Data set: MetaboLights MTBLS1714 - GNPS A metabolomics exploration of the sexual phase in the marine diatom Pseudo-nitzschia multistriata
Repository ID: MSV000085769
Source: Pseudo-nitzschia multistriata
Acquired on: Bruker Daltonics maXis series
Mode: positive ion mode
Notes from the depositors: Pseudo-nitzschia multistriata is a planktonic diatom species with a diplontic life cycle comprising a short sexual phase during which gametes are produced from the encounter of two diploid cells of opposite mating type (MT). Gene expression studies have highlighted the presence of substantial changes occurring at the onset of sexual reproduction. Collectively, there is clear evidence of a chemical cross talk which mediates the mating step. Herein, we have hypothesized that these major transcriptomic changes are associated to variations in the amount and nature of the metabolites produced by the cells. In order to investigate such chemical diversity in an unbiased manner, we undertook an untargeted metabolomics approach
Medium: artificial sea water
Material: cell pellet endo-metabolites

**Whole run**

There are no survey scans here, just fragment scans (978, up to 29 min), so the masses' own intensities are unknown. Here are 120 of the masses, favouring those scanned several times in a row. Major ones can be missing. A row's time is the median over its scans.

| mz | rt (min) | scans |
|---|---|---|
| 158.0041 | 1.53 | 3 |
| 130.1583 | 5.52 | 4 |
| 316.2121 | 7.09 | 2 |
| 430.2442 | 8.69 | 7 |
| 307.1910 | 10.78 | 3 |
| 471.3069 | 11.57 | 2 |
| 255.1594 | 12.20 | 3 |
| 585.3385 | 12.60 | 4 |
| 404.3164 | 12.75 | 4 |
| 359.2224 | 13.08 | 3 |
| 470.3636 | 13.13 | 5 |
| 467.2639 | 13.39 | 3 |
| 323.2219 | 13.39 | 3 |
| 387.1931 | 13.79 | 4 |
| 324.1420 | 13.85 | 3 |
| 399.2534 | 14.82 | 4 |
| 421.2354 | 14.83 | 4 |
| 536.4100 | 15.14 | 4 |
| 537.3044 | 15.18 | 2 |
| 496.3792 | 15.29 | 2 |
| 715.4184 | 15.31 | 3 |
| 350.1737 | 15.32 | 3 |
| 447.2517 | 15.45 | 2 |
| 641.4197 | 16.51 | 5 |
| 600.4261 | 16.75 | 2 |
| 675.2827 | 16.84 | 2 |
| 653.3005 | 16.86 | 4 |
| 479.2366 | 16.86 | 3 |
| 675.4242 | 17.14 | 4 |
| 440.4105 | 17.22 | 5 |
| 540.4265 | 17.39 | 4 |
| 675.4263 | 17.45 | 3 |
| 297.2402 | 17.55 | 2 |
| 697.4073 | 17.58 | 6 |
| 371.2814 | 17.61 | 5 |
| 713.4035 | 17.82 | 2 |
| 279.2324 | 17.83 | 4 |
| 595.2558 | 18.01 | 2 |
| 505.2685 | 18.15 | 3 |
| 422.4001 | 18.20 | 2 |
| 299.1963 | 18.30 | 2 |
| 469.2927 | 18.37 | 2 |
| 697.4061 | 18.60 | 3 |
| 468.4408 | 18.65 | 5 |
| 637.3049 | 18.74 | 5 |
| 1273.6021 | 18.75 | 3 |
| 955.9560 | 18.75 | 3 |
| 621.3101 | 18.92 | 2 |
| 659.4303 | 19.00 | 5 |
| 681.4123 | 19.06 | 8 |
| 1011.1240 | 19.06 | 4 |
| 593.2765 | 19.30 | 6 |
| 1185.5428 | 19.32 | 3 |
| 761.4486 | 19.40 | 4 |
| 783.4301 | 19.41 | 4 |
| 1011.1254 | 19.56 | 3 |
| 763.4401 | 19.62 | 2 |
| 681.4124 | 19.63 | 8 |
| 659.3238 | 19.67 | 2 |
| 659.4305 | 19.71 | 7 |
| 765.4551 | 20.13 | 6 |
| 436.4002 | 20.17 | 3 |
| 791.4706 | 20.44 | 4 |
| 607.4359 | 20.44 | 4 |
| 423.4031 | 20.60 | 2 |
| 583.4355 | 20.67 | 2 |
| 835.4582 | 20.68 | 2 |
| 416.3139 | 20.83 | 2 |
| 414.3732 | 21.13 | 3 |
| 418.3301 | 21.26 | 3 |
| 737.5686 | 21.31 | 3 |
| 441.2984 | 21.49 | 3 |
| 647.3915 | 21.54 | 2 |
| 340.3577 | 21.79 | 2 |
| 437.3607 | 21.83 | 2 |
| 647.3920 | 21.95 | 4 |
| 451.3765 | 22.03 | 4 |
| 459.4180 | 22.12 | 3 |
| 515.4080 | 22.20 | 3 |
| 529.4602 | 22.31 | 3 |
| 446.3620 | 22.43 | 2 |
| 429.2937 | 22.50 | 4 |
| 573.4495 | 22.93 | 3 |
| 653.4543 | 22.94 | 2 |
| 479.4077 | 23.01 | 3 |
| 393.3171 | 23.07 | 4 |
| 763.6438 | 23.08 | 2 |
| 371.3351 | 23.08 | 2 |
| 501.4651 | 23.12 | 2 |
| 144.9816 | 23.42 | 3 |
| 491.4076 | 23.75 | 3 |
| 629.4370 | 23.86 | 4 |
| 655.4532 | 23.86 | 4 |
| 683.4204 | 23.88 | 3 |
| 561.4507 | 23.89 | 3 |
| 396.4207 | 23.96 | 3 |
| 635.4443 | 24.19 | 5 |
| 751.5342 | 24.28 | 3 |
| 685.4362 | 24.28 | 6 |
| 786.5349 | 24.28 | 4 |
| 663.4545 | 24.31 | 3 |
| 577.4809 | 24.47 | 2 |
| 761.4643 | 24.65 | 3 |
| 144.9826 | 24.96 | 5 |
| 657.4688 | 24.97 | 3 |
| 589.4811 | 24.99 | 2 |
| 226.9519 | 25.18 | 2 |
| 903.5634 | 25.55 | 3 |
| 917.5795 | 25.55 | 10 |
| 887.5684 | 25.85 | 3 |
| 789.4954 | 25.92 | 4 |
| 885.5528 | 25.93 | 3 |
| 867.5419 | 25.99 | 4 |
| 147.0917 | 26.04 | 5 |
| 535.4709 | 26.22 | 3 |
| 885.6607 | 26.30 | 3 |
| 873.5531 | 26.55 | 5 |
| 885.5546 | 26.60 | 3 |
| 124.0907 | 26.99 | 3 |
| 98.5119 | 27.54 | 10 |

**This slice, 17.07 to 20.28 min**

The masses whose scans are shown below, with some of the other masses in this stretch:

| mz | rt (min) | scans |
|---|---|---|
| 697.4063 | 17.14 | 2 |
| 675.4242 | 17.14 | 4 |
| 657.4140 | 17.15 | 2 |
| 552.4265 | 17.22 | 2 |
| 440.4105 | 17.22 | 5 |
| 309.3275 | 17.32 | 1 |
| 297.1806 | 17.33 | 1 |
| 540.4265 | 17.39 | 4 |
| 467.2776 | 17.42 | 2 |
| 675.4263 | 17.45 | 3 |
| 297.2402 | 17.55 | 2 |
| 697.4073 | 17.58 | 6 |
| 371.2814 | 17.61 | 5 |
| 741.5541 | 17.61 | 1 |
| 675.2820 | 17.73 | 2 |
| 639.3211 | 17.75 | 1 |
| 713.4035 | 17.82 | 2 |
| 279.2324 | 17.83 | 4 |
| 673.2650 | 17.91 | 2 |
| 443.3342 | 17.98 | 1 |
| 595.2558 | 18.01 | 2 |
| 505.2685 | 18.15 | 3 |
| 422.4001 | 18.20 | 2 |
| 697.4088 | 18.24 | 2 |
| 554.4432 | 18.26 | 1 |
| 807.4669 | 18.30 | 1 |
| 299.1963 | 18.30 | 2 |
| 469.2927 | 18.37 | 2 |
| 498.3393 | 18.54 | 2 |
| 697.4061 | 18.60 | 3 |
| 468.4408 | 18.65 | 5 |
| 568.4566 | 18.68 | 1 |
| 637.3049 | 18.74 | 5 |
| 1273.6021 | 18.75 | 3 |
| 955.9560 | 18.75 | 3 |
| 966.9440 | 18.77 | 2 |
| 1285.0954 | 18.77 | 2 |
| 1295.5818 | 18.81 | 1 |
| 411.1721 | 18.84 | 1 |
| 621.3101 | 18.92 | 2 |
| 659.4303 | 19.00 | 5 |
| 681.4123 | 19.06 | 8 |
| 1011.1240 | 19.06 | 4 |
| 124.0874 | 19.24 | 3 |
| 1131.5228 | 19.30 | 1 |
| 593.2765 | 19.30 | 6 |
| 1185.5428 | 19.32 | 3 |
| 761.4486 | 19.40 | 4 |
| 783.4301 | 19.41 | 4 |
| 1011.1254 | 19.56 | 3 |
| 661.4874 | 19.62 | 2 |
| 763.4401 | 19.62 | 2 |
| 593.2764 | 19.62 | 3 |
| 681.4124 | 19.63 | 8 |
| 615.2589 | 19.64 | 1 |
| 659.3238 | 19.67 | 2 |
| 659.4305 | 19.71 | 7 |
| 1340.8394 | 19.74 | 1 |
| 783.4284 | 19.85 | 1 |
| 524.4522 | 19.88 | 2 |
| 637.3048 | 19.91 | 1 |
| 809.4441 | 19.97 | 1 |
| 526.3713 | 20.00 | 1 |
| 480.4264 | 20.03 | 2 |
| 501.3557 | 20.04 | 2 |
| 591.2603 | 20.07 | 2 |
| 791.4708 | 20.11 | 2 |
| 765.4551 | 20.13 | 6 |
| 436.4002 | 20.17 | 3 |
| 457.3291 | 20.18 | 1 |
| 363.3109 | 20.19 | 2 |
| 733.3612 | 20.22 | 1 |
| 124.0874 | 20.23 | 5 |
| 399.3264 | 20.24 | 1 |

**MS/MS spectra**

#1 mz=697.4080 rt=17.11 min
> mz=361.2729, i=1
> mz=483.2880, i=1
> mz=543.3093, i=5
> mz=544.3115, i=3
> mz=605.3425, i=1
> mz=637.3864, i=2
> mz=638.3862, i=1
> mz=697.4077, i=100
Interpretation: Tentatively CC(=O)OC1CC(C)(C)C(=C=CC(=CC=CC(C)=CC=CC=C(C)C=CC=C(C)C(=O)CC23OC2(C)CC(O)CC3(C)C)CO)C(C)(O)C1 or a related isomer (C42H58O7, [M+Na]+). Likely class: Prenol lipids. This ion alone may not settle the call.
Peak formulas, by exact mass:
  697.4077 precursor
  637.3864 C40H54NaO5+
  605.3425 C35H50NaO7+

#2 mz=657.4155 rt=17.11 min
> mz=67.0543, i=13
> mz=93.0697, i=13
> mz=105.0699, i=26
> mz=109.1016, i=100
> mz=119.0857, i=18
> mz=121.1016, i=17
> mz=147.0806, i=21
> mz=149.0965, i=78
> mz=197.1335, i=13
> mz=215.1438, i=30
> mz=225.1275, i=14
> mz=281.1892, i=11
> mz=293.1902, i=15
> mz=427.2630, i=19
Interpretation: Composition C42H57O6+; not identified further.
Peak formulas, by exact mass:
  427.2630 C30H35O2+
  293.1902 C21H25O+
  281.1892 C20H25O+
  225.1275 C16H17O+
  215.1438 C15H19O+
  197.1335 C15H17+
  149.0965 C10H13O+
  147.0806 C10H11O+
  121.1016 C9H13+
  119.0857 C9H11+
  109.1016 C8H13+
  105.0699 C8H9+
  93.0697 C7H9+
  67.0543 C5H7+
Structure candidates, most likely first:
  CC(=O)OC1CC(C)(C)C(=C=CC(=CC=CC(C)=CC=CC=C(C)C=CC=C(C)C(=O)CC23OC2(C)CC(O)CC3(C)C)CO)C(C)(O)C1 as [M+H-H2O]+: 23%
  CC(=O)OC1CC(C)(C)C(=C=CC(C)=CC=CC(C)=CC=CC=C(C)C=CC=C(C#CC23OC2(C)CC(O)CC3(C)C)CO)C(C)(O)C1 as [M+H]+: 4%
  other: 73%

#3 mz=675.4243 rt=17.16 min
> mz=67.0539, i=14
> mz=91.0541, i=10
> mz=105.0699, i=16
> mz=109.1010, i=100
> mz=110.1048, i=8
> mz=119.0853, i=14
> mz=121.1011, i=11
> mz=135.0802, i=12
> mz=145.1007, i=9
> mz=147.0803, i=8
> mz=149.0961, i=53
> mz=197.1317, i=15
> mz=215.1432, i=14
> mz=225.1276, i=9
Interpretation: Elutes with scan 1, and together they fit one molecule, C42H58O7, as [M+Na]+ there and [M+H]+ here. Tentatively CC(=O)OC1CC(C)(C)C(=C=CC(=CC=CC(C)=CC=CC=C(C)C=CC=C(C)C(=O)CC23OC2(C)CC(O)CC3(C)C)CO)C(C)(O)C1 or a related isomer (C42H58O7, [M+H]+).
Peak formulas, by exact mass:
  225.1276 C16H17O+
  215.1432 C15H19O+
  197.1317 C15H17+
  149.0961 C10H13O+
  147.0803 C10H11O+
  145.1007 C11H13+
  135.0802 C9H11O+
  121.1011 C9H13+
  119.0853 C9H11+
  109.1010 C8H13+
  105.0699 C8H9+
  91.0541 C7H7+
  67.0539 C5H7+
Structure candidates for C42H58O7 [M+H]+, most likely first:
  CC(=O)OC1CC(C)(C)C(=C=CC(=CC=CC(C)=CC=CC=C(C)C=CC=C(C)C(=O)CC23OC2(C)CC(O)CC3(C)C)CO)C(C)(O)C1: 26%
  CC(=O)OC1CC(C)(C)C(=C2OC2C(C)=CC=CC(C)=CC=CC=C(C)C=CC=C(C)C(=O)CC23OC2(C)CC(O)CC3(C)C)C(C)(O)C1: 4%
  other: 70%

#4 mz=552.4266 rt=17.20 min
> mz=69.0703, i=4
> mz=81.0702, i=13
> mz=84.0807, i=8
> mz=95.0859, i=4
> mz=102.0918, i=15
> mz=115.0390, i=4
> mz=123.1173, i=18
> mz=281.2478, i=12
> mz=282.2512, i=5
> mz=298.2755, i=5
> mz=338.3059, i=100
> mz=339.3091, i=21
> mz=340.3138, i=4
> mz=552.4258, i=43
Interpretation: Precursor ion composition C32H58NO6+; no structure assigned.
Peak formulas, by exact mass:
  552.4258 precursor
  338.3059 C21H40NO2+
  298.2755 C18H36NO2+
  281.2478 C18H33O2+
  123.1173 C9H15+
  81.0702 C6H9+

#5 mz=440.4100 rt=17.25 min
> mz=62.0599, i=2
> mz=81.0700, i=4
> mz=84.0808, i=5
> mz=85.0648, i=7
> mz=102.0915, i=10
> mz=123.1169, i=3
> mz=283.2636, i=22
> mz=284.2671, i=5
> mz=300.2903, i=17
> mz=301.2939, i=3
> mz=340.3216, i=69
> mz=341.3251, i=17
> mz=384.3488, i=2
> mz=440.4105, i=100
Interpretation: Ion C27H54NO3+, likely [M+H]+ of C27H53NO3; structure open.
Peak formulas, by exact mass:
  440.4105 precursor
  340.3216 C21H42NO2+
  300.2903 C18H38NO2+
  283.2636 C18H35O2+
  102.0915 C5H12NO+
  85.0648 C5H9O+
  84.0808 C5H10N+
  81.0700 C6H9+
Structure candidates for C27H53NO3 [M+H]+, most likely first:
  CCCCCCCCCCCCCCCC(=O)OCCN1C(C)(C)CC(O)CC1(C)C (in silico): 20%
  other: 80%

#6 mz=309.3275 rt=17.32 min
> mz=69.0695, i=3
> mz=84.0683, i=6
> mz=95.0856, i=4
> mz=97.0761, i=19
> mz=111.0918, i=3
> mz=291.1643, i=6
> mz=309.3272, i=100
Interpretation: Ion C20H41N2+, likely [M+H]+ of C20H40N2; structure open.
Peak formulas, by exact mass:
  309.3272 precursor
  111.0918 C6H11N2+
  97.0761 C5H9N2+
  95.0856 C7H11+
  69.0695 C5H9+
Structure candidates for C20H40N2 [M+H]+, most likely first:
  2-heptadecyl-4,5-dihydro-1H-imidazole, CCCCCCCCCCCCCCCCCC1=NCCN1: 47%
  2-(15-methylhexadecyl)-4,5-dihydro-1H-imidazole, CC(C)CCCCCCCCCCCCCCC1=NCCN1: 13%
  other: 40%

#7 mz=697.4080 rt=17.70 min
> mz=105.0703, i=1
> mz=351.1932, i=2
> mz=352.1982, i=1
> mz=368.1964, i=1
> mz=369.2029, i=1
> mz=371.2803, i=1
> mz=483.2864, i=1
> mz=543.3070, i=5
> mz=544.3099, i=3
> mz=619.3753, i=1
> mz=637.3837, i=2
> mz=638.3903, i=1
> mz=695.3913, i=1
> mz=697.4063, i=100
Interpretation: Ion C42H58NaO7+, likely [M+Na]+ of C42H58O7; structure open. Likely class: Prenol lipids.
Peak formulas, by exact mass:
  697.4063 precursor
  619.3753 C40H52NaO4+
  543.3070 C33H44NaO5+
  483.2864 C31H40NaO3+
  371.2803 C21H39O5+
  369.2029 C21H30NaO4+
  368.1964 C21H29NaO4+•
  351.1932 C21H28NaO3+
  105.0703 C8H9+
Structure candidates for C42H58O7 [M+Na]+, most likely first:
  CC(=O)OC1CC(C)(C)C(=C=CC(=CC=CC(C)=CC=CC=C(C)C=CC=C(C)C(=O)CC23OC2(C)CC(O)CC3(C)C)CO)C(C)(O)C1: 14%
  CC(=O)OC1CC(C)(C)C(=C=CC(C)=CC=CC(C)=CC=CC=C(C)C=CC=C(C)C(=O)C(O)C23OC2(C)CC(O)CC3(C)C)C(C)(O)C1 (in silico): 4%
  CC(=O)OC1CC(C)(C)C(=C2OC2C(C)=CC=CC(C)=CC=CC=C(C)C=CC=C(C)C(=O)CC23OC2(C)CC(O)CC3(C)C)C(C)(O)C1: 4%
  CC(=O)OCC(C=CC1C(C)(C)CC(O)CC1(C)O)=CC=CC(C)=CC=CC=C(C)C=CC=C(C)C(=O)CC1(O)C(C)=CC(=O)CC1(C)C: 3%
  other: 75%

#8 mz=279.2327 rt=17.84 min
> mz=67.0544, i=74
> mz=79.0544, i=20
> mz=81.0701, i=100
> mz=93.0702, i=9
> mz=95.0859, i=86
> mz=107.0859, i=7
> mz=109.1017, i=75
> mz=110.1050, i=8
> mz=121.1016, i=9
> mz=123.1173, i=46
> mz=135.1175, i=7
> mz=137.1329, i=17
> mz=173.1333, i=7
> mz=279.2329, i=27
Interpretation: Composition C18H31O2+; not identified further.
Peak formulas, by exact mass:
  279.2329 precursor
  137.1329 C10H17+
  135.1175 C10H15+
  123.1173 C9H15+
  121.1016 C9H13+
  109.1017 C8H13+
  107.0859 C8H11+
  95.0859 C7H11+
  93.0702 C7H9+
  81.0701 C6H9+
  79.0544 C6H7+
  67.0544 C5H7+

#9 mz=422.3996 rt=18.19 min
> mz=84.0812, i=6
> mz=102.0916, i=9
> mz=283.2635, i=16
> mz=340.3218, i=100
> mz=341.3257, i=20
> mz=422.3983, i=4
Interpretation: Composition C27H52NO2+; not identified further.
Peak formulas, by exact mass:
  422.3983 precursor
  340.3218 C21H42NO2+
  283.2635 C18H35O2+
  102.0916 C5H12NO+
  84.0812 C5H10N+

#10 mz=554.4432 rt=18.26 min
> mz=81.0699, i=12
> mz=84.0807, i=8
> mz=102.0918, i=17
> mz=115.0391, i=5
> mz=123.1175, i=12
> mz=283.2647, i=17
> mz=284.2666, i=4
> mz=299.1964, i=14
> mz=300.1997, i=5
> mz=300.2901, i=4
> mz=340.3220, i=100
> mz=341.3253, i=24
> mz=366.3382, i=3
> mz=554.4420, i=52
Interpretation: Composition C32H60NO6+; not identified further. Likely class: Fatty Acyls.
Peak formulas, by exact mass:
  554.4420 precursor
  340.3220 C21H42NO2+
  300.2901 C18H38NO2+
  283.2647 C18H35O2+
  123.1175 C9H15+
  115.0391 C5H7O3+
  102.0918 C5H12NO+
  84.0807 C5H10N+
  81.0699 C6H9+

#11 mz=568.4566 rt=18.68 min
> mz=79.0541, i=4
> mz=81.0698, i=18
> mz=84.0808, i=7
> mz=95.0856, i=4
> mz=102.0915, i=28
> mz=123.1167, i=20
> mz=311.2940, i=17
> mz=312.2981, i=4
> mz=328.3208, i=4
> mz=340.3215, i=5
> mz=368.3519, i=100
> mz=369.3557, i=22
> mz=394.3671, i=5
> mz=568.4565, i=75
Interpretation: Ion C33H62NO6+, likely [M+H]+ of C33H61NO6; structure open. Likely class: Fatty Acyls.
Peak formulas, by exact mass:
  568.4565 precursor
  394.3671 C25H48NO2+
  368.3519 C23H46NO2+
  340.3215 C21H42NO2+
  311.2940 C20H39O2+
  123.1167 C9H15+
  102.0915 C5H12NO+
  84.0808 C5H10N+
  81.0698 C6H9+
Structure candidates for C33H61NO6 [M+H]+, most likely first:
  CCCCCCCCCCCCCCCCCC(=O)OCCN1C(C)(C)CC(OC(=O)CCC(=O)O)CC1(C)C (in silico): 22%
  other: 78%

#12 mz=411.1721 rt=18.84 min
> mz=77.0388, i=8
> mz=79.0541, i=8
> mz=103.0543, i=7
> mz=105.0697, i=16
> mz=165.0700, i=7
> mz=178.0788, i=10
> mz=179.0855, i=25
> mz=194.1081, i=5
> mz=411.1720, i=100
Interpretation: Ion C24H28O4P+, likely [M+H]+ of C24H27O4P; structure open.
Peak formulas, by exact mass:
  411.1720 precursor
  179.0855 C14H11+
  178.0788 C14H10+•
  165.0700 C13H9+
  105.0697 C8H9+
  103.0543 C8H7+
  79.0541 C6H7+
  77.0388 C6H5+
Structure candidates for C24H27O4P [M+H]+, most likely first:
  tris(3,5-dimethylphenyl) phosphate, Cc1cc(C)cc(OP(=O)(Oc2cc(C)cc(C)c2)Oc2cc(C)cc(C)c2)c1: 27%
  tris(2,4-dimethylphenyl) phosphate, Cc1ccc(OP(=O)(Oc2ccc(C)cc2C)Oc2ccc(C)cc2C)c(C)c1: 19%
  tris(3,4-dimethylphenyl) phosphate, Cc1ccc(OP(=O)(Oc2ccc(C)c(C)c2)Oc2ccc(C)c(C)c2)cc1C: 9%
  tris(2,6-dimethylphenyl) phosphate, Cc1cccc(C)c1OP(=O)(Oc1c(C)cccc1C)Oc1c(C)cccc1C: 8%
  tris(2,5-dimethylphenyl) phosphate, Cc1ccc(C)c(OP(=O)(Oc2cc(C)ccc2C)Oc2cc(C)ccc2C)c1: 6%
  other: 31%

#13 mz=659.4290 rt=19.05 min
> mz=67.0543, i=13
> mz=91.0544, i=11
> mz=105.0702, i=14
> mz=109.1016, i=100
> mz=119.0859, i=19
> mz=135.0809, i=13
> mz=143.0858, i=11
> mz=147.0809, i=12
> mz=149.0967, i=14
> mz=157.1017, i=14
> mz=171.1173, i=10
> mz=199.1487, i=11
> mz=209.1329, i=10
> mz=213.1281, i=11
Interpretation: Level 2: Fucoxanthin | C42H58O6 | [M+H]+ | CC(=O)OC1CC(C)(C)C(=C=CC(C)=CC=CC(C)=CC=CC=C(C)C=CC=C(C)C(=O)CC23OC2(C)CC(O)CC3(C)C)C(C)(O)C1.
Peak formulas, by exact mass:
  213.1281 C15H17O+
  209.1329 C16H17+
  199.1487 C15H19+
  171.1173 C13H15+
  157.1017 C12H13+
  149.0967 C10H13O+
  147.0809 C10H11O+
  143.0858 C11H11+
  135.0809 C9H11O+
  119.0859 C9H11+
  109.1016 C8H13+
  105.0702 C8H9+
  67.0543 C5H7+

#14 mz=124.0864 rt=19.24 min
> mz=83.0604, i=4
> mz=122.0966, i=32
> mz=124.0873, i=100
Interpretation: Ion C6H10N3+, likely [M+H]+ of C6H9N3; structure open.

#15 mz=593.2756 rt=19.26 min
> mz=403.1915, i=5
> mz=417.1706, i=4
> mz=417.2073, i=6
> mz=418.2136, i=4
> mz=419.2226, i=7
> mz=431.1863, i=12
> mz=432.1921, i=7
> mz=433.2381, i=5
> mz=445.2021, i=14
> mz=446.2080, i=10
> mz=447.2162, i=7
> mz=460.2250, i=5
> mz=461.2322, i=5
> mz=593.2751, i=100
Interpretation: Ion C35H37N4O5+, likely [M+H]+ of C35H36N4O5; structure open. Likely class: Tetrapyrroles and derivatives.
Peak formulas, by exact mass:
  593.2751 precursor
  446.2080 C26H28N3O4+
  432.1921 C25H26N3O4+
  418.2136 C25H28N3O3+

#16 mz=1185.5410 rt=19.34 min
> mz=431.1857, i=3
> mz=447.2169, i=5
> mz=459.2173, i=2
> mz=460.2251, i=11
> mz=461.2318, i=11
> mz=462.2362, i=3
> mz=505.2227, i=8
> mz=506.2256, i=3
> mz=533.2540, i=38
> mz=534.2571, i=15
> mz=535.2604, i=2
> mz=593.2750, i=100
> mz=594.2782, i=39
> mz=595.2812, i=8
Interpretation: Appears at about the same time as scan 15, and together they fit one molecule, C35H36N4O5, as [M+H]+ there and [2M+H]+ here. So this ion is probably C70H73N8O10+.

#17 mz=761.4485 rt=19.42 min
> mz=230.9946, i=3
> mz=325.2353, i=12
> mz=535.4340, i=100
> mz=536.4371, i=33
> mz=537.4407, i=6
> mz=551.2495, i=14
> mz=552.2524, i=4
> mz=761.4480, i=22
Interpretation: A weak lead: SQDG 28:0, C37H70O12S, [M+Na]+. This scan alone may not settle the call.
Peak formulas, by exact mass:
  761.4480 precursor
  551.2495 C23H44NaO11S+
  325.2353 C17H34NaO4+

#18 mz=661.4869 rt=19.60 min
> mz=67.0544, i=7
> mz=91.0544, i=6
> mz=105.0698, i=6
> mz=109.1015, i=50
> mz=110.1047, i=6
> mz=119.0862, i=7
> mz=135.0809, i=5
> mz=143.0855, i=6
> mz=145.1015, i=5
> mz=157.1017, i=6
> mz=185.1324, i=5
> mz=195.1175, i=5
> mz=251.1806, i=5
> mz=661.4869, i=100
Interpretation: Low-mass fragments fit 157.1017 C12H13+, 145.1015 C11H13+, 143.0855 C11H11+, 135.0809 C9H11O+, 119.0862 C9H11+, 109.1015 C8H13+, 105.0698 C8H9+, 91.0544 C7H7+, 67.0544 C5H7+. Candidate ion formulas, none certain: C36H69O10+ 0.31. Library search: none.

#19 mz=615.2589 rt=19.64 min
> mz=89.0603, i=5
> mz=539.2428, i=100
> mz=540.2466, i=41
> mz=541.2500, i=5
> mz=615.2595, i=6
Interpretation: Ion C35H36N4NaO5+, likely [M+Na]+ of C35H36N4O5; structure open. Likely class: Tetrapyrroles and derivatives. This ion alone may not settle the call.

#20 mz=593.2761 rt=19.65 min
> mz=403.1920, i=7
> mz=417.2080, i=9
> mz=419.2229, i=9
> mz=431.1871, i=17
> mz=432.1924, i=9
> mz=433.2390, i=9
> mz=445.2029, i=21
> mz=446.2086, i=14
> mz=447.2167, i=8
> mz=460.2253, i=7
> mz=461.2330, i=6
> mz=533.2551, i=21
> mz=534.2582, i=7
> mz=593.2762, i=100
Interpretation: Elutes with scan 19, and together they fit one molecule, C35H36N4O5, as [M+Na]+ there and [M+H]+ here. So this ion is probably C35H37N4O5+.
Peak formulas, by exact mass:
  593.2762 precursor
  533.2551 C33H33N4O3+
  446.2086 C26H28N3O4+
  432.1924 C25H26N3O4+

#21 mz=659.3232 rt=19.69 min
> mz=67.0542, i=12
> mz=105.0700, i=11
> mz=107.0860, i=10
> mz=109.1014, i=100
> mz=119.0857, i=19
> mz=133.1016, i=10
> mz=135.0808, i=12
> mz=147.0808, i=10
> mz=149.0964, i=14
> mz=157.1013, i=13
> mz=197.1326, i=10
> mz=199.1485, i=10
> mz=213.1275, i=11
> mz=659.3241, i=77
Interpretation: Low-mass fragments fit 157.1013 C12H13+, 149.0964 C10H13O+, 135.0808 C9H11O+, 133.1016 C10H13+, 119.0857 C9H11+, 109.1014 C8H13+, 107.0860 C8H11+, 105.0700 C8H9+, 67.0542 C5H7+. Candidate ion formulas, none certain: C39H47O9+ 0.34. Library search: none.

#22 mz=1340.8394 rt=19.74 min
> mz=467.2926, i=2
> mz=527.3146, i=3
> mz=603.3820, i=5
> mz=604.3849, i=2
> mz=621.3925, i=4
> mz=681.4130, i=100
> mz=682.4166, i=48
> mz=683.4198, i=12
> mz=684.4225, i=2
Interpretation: Ion formula probably C84H116NaO12+. The selected precursor is its M+1 isotope peak.

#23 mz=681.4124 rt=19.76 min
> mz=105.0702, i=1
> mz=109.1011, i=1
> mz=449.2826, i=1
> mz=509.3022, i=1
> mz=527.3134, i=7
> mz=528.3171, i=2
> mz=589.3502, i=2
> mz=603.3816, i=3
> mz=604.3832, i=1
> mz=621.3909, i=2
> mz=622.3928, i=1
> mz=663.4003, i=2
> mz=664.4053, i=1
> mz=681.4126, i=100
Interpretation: Likely Fucoxanthin, CC(=O)OC1CC(C)(C)C(=C=CC(C)=CC=CC(C)=CC=CC=C(C)C=CC=C(C)C(=O)CC23OC2(C)CC(O)CC3(C)C)C(C)(O)C1 (C42H58O6, [M+Na]+).
Peak formulas, by exact mass:
  681.4126 precursor
  663.4003 C42H56NaO5+
  621.3909 C40H54NaO4+
  527.3134 C33H44NaO4+
  509.3022 C33H42NaO3+
  109.1011 C8H13+
  105.0702 C8H9+
Structure candidates for C42H58O6 [M+Na]+, most likely first:
  Fucoxanthin, CC(=O)OC1CC(C)(C)C(=C=CC(C)=CC=CC(C)=CC=CC=C(C)C=CC=C(C)C(=O)CC23OC2(C)CC(O)CC3(C)C)C(C)(O)C1: 81%
  CC(=O)OC1CC(C)(C)C2(C=CC(C)=CC=CC(C)=CC=CC=C(C)C=CC=C(C)C(=O)CC34OC3(C)CC(O)CC4(C)C)OC2(C)C1: 3%
  other: 16%

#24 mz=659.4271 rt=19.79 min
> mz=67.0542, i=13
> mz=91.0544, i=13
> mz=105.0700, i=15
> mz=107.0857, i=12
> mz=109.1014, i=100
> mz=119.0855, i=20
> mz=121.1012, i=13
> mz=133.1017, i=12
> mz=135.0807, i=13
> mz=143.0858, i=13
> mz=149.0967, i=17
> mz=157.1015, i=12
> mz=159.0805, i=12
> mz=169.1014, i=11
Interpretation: Comes out with scan 23, and together they fit one molecule, C42H58O6, as [M+Na]+ there and [M+H]+ here. [M+H]+ of Fucoxanthin (C42H58O6); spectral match. CC(=O)OC1CC(C)(C)C(=C=CC(C)=CC=CC(C)=CC=CC=C(C)C=CC=C(C)C(=O)CC23OC2(C)CC(O)CC3(C)C)C(C)(O)C1.
Peak formulas, by exact mass:
  169.1014 C13H13+
  159.0805 C11H11O+
  157.1015 C12H13+
  149.0967 C10H13O+
  143.0858 C11H11+
  135.0807 C9H11O+
  133.1017 C10H13+
  121.1012 C9H13+
  119.0855 C9H11+
  109.1014 C8H13+
  107.0857 C8H11+
  105.0700 C8H9+
  91.0544 C7H7+
  67.0542 C5H7+

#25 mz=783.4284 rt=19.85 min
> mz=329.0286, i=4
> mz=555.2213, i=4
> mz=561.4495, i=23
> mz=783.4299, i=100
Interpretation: Ion formula probably C42H64NaO12+.

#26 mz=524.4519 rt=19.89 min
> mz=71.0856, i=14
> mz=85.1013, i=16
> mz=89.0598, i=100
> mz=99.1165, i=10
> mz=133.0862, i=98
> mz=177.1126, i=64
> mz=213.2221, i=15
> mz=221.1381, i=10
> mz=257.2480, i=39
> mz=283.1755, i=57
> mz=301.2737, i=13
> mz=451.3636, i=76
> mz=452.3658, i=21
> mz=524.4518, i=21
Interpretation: Ion C28H62NO7+, likely [M+NH4]+ of C28H58O7; structure open.
Peak formulas, by exact mass:
  524.4518 precursor
  451.3636 C24H51O7+
  283.1755 C12H27O7+
  257.2480 C16H33O2+
  213.2221 C14H29O+
  99.1165 C7H15+
  85.1013 C6H13+
  71.0856 C5H11+
Structure candidates for C28H58O7 [M+NH4]+, most likely first:
  CCCCCCCCCCCCOCCOCCOCCOCCOCCOCCOC(C)(C)C (in silico): 12%
  other: 88%

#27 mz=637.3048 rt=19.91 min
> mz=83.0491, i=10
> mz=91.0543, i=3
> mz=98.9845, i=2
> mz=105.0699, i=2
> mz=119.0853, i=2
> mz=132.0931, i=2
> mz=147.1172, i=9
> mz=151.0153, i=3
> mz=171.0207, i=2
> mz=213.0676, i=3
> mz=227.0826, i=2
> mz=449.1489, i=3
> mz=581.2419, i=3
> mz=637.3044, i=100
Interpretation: Ion formula probably C33H51O8P2+.
Peak formulas, by exact mass:
  637.3044 precursor
  581.2419 C29H43O8P2+
  449.1489 C19H31O8P2+
  227.0826 C11H16O3P+
  213.0676 C10H14O3P+
  171.0207 C7H8O3P+
  151.0153 C4H8O4P+
  147.1172 C11H15+
  132.0931 C10H12+•
  119.0853 C9H11+
  105.0699 C8H9+
  98.9845 H4O4P+
  91.0543 C7H7+
  83.0491 C5H7O+
Structure candidates for C33H50O8P2 [M+H]+, most likely first:
  CC(C)(C)c1ccc(OP2(=O)OCC3(CO2)COP(=O)(Oc2ccc(C(C)(C)C)cc2C(C)(C)C)OC3)c(C(C)(C)C)c1: 30%
  CC(C)(C)c1cccc(C(C)(C)C)c1OP1(=O)OCC2(CO1)COP(=O)(Oc1c(C(C)(C)C)cccc1C(C)(C)C)OC2 (in silico): 5%
  other: 65%

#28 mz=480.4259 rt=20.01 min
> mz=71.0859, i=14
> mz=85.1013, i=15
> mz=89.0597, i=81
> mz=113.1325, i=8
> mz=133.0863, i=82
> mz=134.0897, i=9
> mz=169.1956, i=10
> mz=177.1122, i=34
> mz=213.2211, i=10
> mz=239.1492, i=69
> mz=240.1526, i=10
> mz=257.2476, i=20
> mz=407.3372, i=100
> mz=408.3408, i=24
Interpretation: Tentatively CCCCCCCCCCCCOCCOCCOCCOCCOCCOCCCC or a related isomer (C26H54O6, [M+NH4]+).
Peak formulas, by exact mass:
  407.3372 C22H47O6+
  257.2476 C16H33O2+
  239.1492 C10H23O6+
  213.2211 C14H29O+
  169.1956 C12H25+
  113.1325 C8H17+
  85.1013 C6H13+
  71.0859 C5H11+

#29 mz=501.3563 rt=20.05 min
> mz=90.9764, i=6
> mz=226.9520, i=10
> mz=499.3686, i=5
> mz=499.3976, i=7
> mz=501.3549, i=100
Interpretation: Elutes with scan 28, and together they fit one molecule, C26H54O6, as [M+NH4]+ there and [M+K]+ here. That would make the ion C26H54KO6+.

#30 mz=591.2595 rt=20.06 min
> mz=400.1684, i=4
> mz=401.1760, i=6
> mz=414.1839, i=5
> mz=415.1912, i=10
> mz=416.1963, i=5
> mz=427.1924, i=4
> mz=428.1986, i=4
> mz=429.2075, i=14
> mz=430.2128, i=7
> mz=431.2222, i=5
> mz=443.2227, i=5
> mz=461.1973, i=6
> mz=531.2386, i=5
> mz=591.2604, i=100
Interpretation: Ion formula probably C35H35N4O5+. Likely class: Tetrapyrroles and derivatives.
Peak formulas, by exact mass:
  591.2604 precursor
  531.2386 C33H31N4O3+
  461.1973 C29H25N4O2+
  429.2075 C29H25N4+
  428.1986 C26H26N3O3+
Structure candidates for C35H34N4O5 [M+H]+, most likely first:
  C=CC1=C(C)c2cc3[nH]c(cc4nc(cc5[nH]c(cc1n2)c(C)c5C(=O)CC(=O)OC)C(CCC(=O)O)=C4C)c(C)c3C=C: 22%
  C=Cc1c(C)c2cc3nc(c4c5nc(cc6[nH]c(cc1[nH]2)c(C)c6CC)C(C)=C5C(=O)OC(=O)C4)C1(CC1CC(=O)O)C3C: 3%
  other: 75%

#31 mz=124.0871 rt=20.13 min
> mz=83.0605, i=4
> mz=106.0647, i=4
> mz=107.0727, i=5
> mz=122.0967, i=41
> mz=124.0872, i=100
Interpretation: Composition C6H10N3+; not identified further. This scan alone may not settle the call.

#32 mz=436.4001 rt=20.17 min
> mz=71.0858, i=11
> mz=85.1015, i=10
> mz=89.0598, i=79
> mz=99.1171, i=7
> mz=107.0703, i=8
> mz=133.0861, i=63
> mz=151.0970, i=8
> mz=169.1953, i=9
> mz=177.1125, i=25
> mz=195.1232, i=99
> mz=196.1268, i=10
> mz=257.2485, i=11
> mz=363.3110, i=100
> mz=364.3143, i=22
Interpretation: Ion C24H54NO5+, likely [M+NH4]+ of C24H50O5; structure open.
Peak formulas, by exact mass:
  363.3110 C20H43O5+
  195.1232 C8H19O5+
  169.1953 C12H25+
  151.0970 C6H15O4+
  107.0703 C4H11O3+
  99.1171 C7H15+
  85.1015 C6H13+
  71.0858 C5H11+

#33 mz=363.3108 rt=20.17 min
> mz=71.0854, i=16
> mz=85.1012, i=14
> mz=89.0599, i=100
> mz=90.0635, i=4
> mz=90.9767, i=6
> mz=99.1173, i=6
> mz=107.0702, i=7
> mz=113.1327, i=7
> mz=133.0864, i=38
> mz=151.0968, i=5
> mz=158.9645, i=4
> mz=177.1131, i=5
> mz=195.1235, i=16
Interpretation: Composition C20H43O5+; not identified further.
Peak formulas, by exact mass:
  195.1235 C8H19O5+
  151.0968 C6H15O4+
  113.1327 C8H17+
  107.0702 C4H11O3+
  99.1173 C7H15+
  85.1012 C6H13+
  71.0854 C5H11+

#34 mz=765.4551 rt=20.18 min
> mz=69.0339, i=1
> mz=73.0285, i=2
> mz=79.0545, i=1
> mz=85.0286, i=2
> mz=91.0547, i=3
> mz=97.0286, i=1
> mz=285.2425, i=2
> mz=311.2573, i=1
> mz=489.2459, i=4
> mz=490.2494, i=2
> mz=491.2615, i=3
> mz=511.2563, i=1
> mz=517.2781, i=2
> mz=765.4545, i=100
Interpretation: Low-mass fragments fit 97.0286 C5H5O2+, 91.0547 C7H7+, 85.0286 C4H5O2+, 79.0545 C6H7+, 73.0285 C3H5O2+, 69.0339 C4H5O+. Possible markers: 91.0547 (benzyl or tropylium). No confident formula. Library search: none.

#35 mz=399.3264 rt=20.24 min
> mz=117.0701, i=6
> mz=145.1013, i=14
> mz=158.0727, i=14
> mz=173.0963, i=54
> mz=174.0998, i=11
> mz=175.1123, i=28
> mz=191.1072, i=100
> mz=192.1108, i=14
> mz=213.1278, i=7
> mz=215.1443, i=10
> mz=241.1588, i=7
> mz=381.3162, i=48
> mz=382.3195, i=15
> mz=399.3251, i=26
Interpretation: Tentatively CC(C)CCCC(C)C1CCC2C3=C(CCC21C)C1(C)CCC(O)CC1=CC3=O or a related isomer (C27H42O2, [M+H]+).
Peak formulas, by exact mass:
  399.3251 precursor
  381.3162 C27H41O+
  241.1588 C17H21O+
  215.1443 C15H19O+
  213.1278 C15H17O+
  191.1072 C12H15O2+
  175.1123 C12H15O+
  173.0963 C12H13O+
  158.0727 C11H10O+•
  145.1013 C11H13+
  117.0701 C9H9+
Structure candidates for C27H42O2 [M+H]+, most likely first:
  CC(C)CCCC(C)C1CCC2C3=C(CCC21C)C1(C)CCC(O)CC1=CC3=O: 44%
  CC1=C(C=CC2=CCCC3(C)C2CCC3C(C)CCCC(C)C)CC(O)CC1=O: 7%
  other: 49%

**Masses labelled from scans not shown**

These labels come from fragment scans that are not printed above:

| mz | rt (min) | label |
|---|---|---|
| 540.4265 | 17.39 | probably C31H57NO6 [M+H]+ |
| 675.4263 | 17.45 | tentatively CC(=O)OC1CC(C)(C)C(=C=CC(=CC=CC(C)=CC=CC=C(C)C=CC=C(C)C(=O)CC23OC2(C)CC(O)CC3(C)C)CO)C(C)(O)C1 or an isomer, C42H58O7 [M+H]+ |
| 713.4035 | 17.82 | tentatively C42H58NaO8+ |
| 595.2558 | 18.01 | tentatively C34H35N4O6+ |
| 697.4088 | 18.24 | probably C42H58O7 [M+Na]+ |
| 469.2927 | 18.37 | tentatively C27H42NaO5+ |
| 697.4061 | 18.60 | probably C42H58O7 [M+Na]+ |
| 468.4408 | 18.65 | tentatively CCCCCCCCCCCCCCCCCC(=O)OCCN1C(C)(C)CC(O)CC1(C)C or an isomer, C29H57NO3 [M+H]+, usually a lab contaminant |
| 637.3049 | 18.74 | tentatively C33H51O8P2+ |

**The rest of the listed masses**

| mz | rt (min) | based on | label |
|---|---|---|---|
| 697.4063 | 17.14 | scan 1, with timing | probably [M+Na]+ of the molecule that gives 675.4242 (C42H58O7) |
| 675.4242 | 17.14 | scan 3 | tentatively CC(=O)OC1CC(C)(C)C(=C=CC(=CC=CC(C)=CC=CC=C(C)C=CC=C(C)C(=O)CC23OC2(C)CC(O)CC3(C)C)CO)C(C)(O)C1 or an isomer, C42H58O7 [M+H]+ |
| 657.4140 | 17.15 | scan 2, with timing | probably [M+H-H2O]+ of the molecule that gives 675.4242 (C42H58O7) |
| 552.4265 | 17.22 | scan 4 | C32H58NO6+ |
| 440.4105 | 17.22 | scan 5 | probably C27H53NO3 [M+H]+ |
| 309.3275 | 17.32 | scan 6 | probably C20H40N2 [M+H]+ |
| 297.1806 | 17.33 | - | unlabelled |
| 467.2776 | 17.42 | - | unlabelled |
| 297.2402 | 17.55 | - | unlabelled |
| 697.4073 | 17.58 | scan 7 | probably C42H58O7 [M+Na]+ |
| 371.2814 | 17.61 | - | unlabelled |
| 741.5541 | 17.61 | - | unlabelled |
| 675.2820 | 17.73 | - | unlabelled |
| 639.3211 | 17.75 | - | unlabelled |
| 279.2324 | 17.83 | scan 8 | C18H31O2+ |
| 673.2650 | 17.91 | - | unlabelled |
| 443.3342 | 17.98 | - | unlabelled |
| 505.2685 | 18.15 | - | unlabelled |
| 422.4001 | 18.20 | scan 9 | C27H52NO2+ |
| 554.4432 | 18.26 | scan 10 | C32H60NO6+ |
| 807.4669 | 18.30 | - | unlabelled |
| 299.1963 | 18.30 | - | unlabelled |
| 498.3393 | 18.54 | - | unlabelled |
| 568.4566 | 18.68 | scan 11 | probably C33H61NO6 [M+H]+ |
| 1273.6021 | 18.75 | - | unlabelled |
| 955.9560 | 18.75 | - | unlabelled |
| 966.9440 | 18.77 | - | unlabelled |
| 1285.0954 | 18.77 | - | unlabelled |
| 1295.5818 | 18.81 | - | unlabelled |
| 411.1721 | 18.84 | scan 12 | probably C24H27O4P [M+H]+ |
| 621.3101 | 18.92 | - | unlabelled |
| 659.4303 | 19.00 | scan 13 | putatively Fucoxanthin, C42H58O6 [M+H]+ |
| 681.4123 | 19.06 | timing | probably [M+Na]+ of the molecule that gives 659.4303 (putatively Fucoxanthin) |
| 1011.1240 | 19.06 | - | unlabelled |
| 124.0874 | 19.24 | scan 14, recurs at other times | probably C6H9N3 [M+H]+ (perhaps background, or a peak's tail) |
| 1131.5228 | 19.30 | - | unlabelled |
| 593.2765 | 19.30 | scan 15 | probably C35H36N4O5 [M+H]+ |
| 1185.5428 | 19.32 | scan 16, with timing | probably [2M+H]+ of the molecule that gives 593.2765 (C35H36N4O5) |
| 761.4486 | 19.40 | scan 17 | tentatively SQDG 28:0, C37H70O12S [M+Na]+ |
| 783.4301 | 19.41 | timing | probably [M+2Na-H]+ of the molecule that gives 761.4486 (tentatively SQDG 28:0) |
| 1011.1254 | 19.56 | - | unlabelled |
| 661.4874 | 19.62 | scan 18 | unlabelled |
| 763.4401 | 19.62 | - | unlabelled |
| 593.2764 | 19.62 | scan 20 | probably C35H36N4O5 [M+H]+ |
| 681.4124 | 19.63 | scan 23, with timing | probably [M+Na]+ of the molecule that gives 659.4305 (putatively Fucoxanthin) |
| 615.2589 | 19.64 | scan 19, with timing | probably [M+Na]+ of the molecule that gives 593.2764 (C35H36N4O5) |
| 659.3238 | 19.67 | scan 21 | unlabelled |
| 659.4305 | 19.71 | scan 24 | putatively Fucoxanthin, C42H58O6 [M+H]+ |
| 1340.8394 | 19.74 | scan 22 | perhaps an isotope peak of C84H116NaO12+ |
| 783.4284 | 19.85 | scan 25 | tentatively C42H64NaO12+ |
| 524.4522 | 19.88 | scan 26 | probably C28H58O7 [M+NH4]+, in a PEG-type series, so probably a contaminant |
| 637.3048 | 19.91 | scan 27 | tentatively C33H51O8P2+ |
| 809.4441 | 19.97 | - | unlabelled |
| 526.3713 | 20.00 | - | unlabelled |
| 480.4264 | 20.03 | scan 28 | tentatively CCCCCCCCCCCCOCCOCCOCCOCCOCCOCCCC or an isomer, C26H54O6 [M+NH4]+, usually a lab contaminant |
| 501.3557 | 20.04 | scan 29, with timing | probably [M+K]+ of the molecule that gives 480.4264 (tentatively CCCCCCCCCCCCOCCOCCOCCOCCOCCOCCCC or an isomer), usually a lab contaminant |
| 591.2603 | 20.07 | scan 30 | tentatively C35H35N4O5+ |
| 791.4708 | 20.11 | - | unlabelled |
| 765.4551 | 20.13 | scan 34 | unlabelled |
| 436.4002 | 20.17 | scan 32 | probably C24H50O5 [M+NH4]+, in a PEG-type series, so probably a contaminant |
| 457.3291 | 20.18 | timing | probably [M+K]+ of the molecule that gives 436.4002 (C24H50O5), in a PEG-type series, so probably a contaminant |
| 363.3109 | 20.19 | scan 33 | C20H43O5+ |
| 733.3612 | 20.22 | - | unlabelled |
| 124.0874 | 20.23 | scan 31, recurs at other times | probably C6H10N3+ (perhaps background, or a peak's tail) |
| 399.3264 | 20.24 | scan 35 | tentatively CC(C)CCCC(C)C1CCC2C3=C(CCC21C)C1(C)CCC(O)CC1=CC3=O or an isomer, C27H42O2 [M+H]+ |

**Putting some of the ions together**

- At 17.14 min, 3 masses probably come from one molecule, tentatively CC(=O)OC1CC(C)(C)C(=C=CC(=CC=CC(C)=CC=CC=C(C)C=CC=C(C)C(=O)CC23OC2(C)CC(O)CC3(C)C)CO)C(C)(O)C1 or an isomer (C42H58O7): 675.4242 [M+H]+, 697.4063 [M+Na]+ and 657.4140 [M+H-H2O]+.
- At 19.00 min, 2 masses probably come from one molecule, putatively Fucoxanthin (C42H58O6): 659.4303 [M+H]+ and 681.4123 [M+Na]+.
- At 19.30 min, 2 masses probably come from one molecule, C35H36N4O5: 593.2765 [M+H]+ and 1185.5428 [2M+H]+.
- At 19.40 min, 2 masses probably come from one molecule, tentatively SQDG 28:0 (C37H70O12S): 761.4486 [M+Na]+ and 783.4301 [M+2Na-H]+.
- At 19.62 min, 2 masses probably come from one molecule, C35H36N4O5: 593.2764 [M+H]+ and 615.2589 [M+Na]+.
- At 19.71 min, 2 masses probably come from one molecule, putatively Fucoxanthin (C42H58O6): 659.4305 [M+H]+ and 681.4124 [M+Na]+.
- At 20.03 min, 2 masses probably come from one molecule, tentatively CCCCCCCCCCCCOCCOCCOCCOCCOCCOCCCC or an isomer (C26H54O6), usually a lab contaminant: 480.4264 [M+NH4]+ and 501.3557 [M+K]+.
- At 20.17 min, 2 masses probably come from one molecule, C24H50O5, in a PEG-type series, so probably a contaminant: 436.4002 [M+NH4]+ and 457.3291 [M+K]+.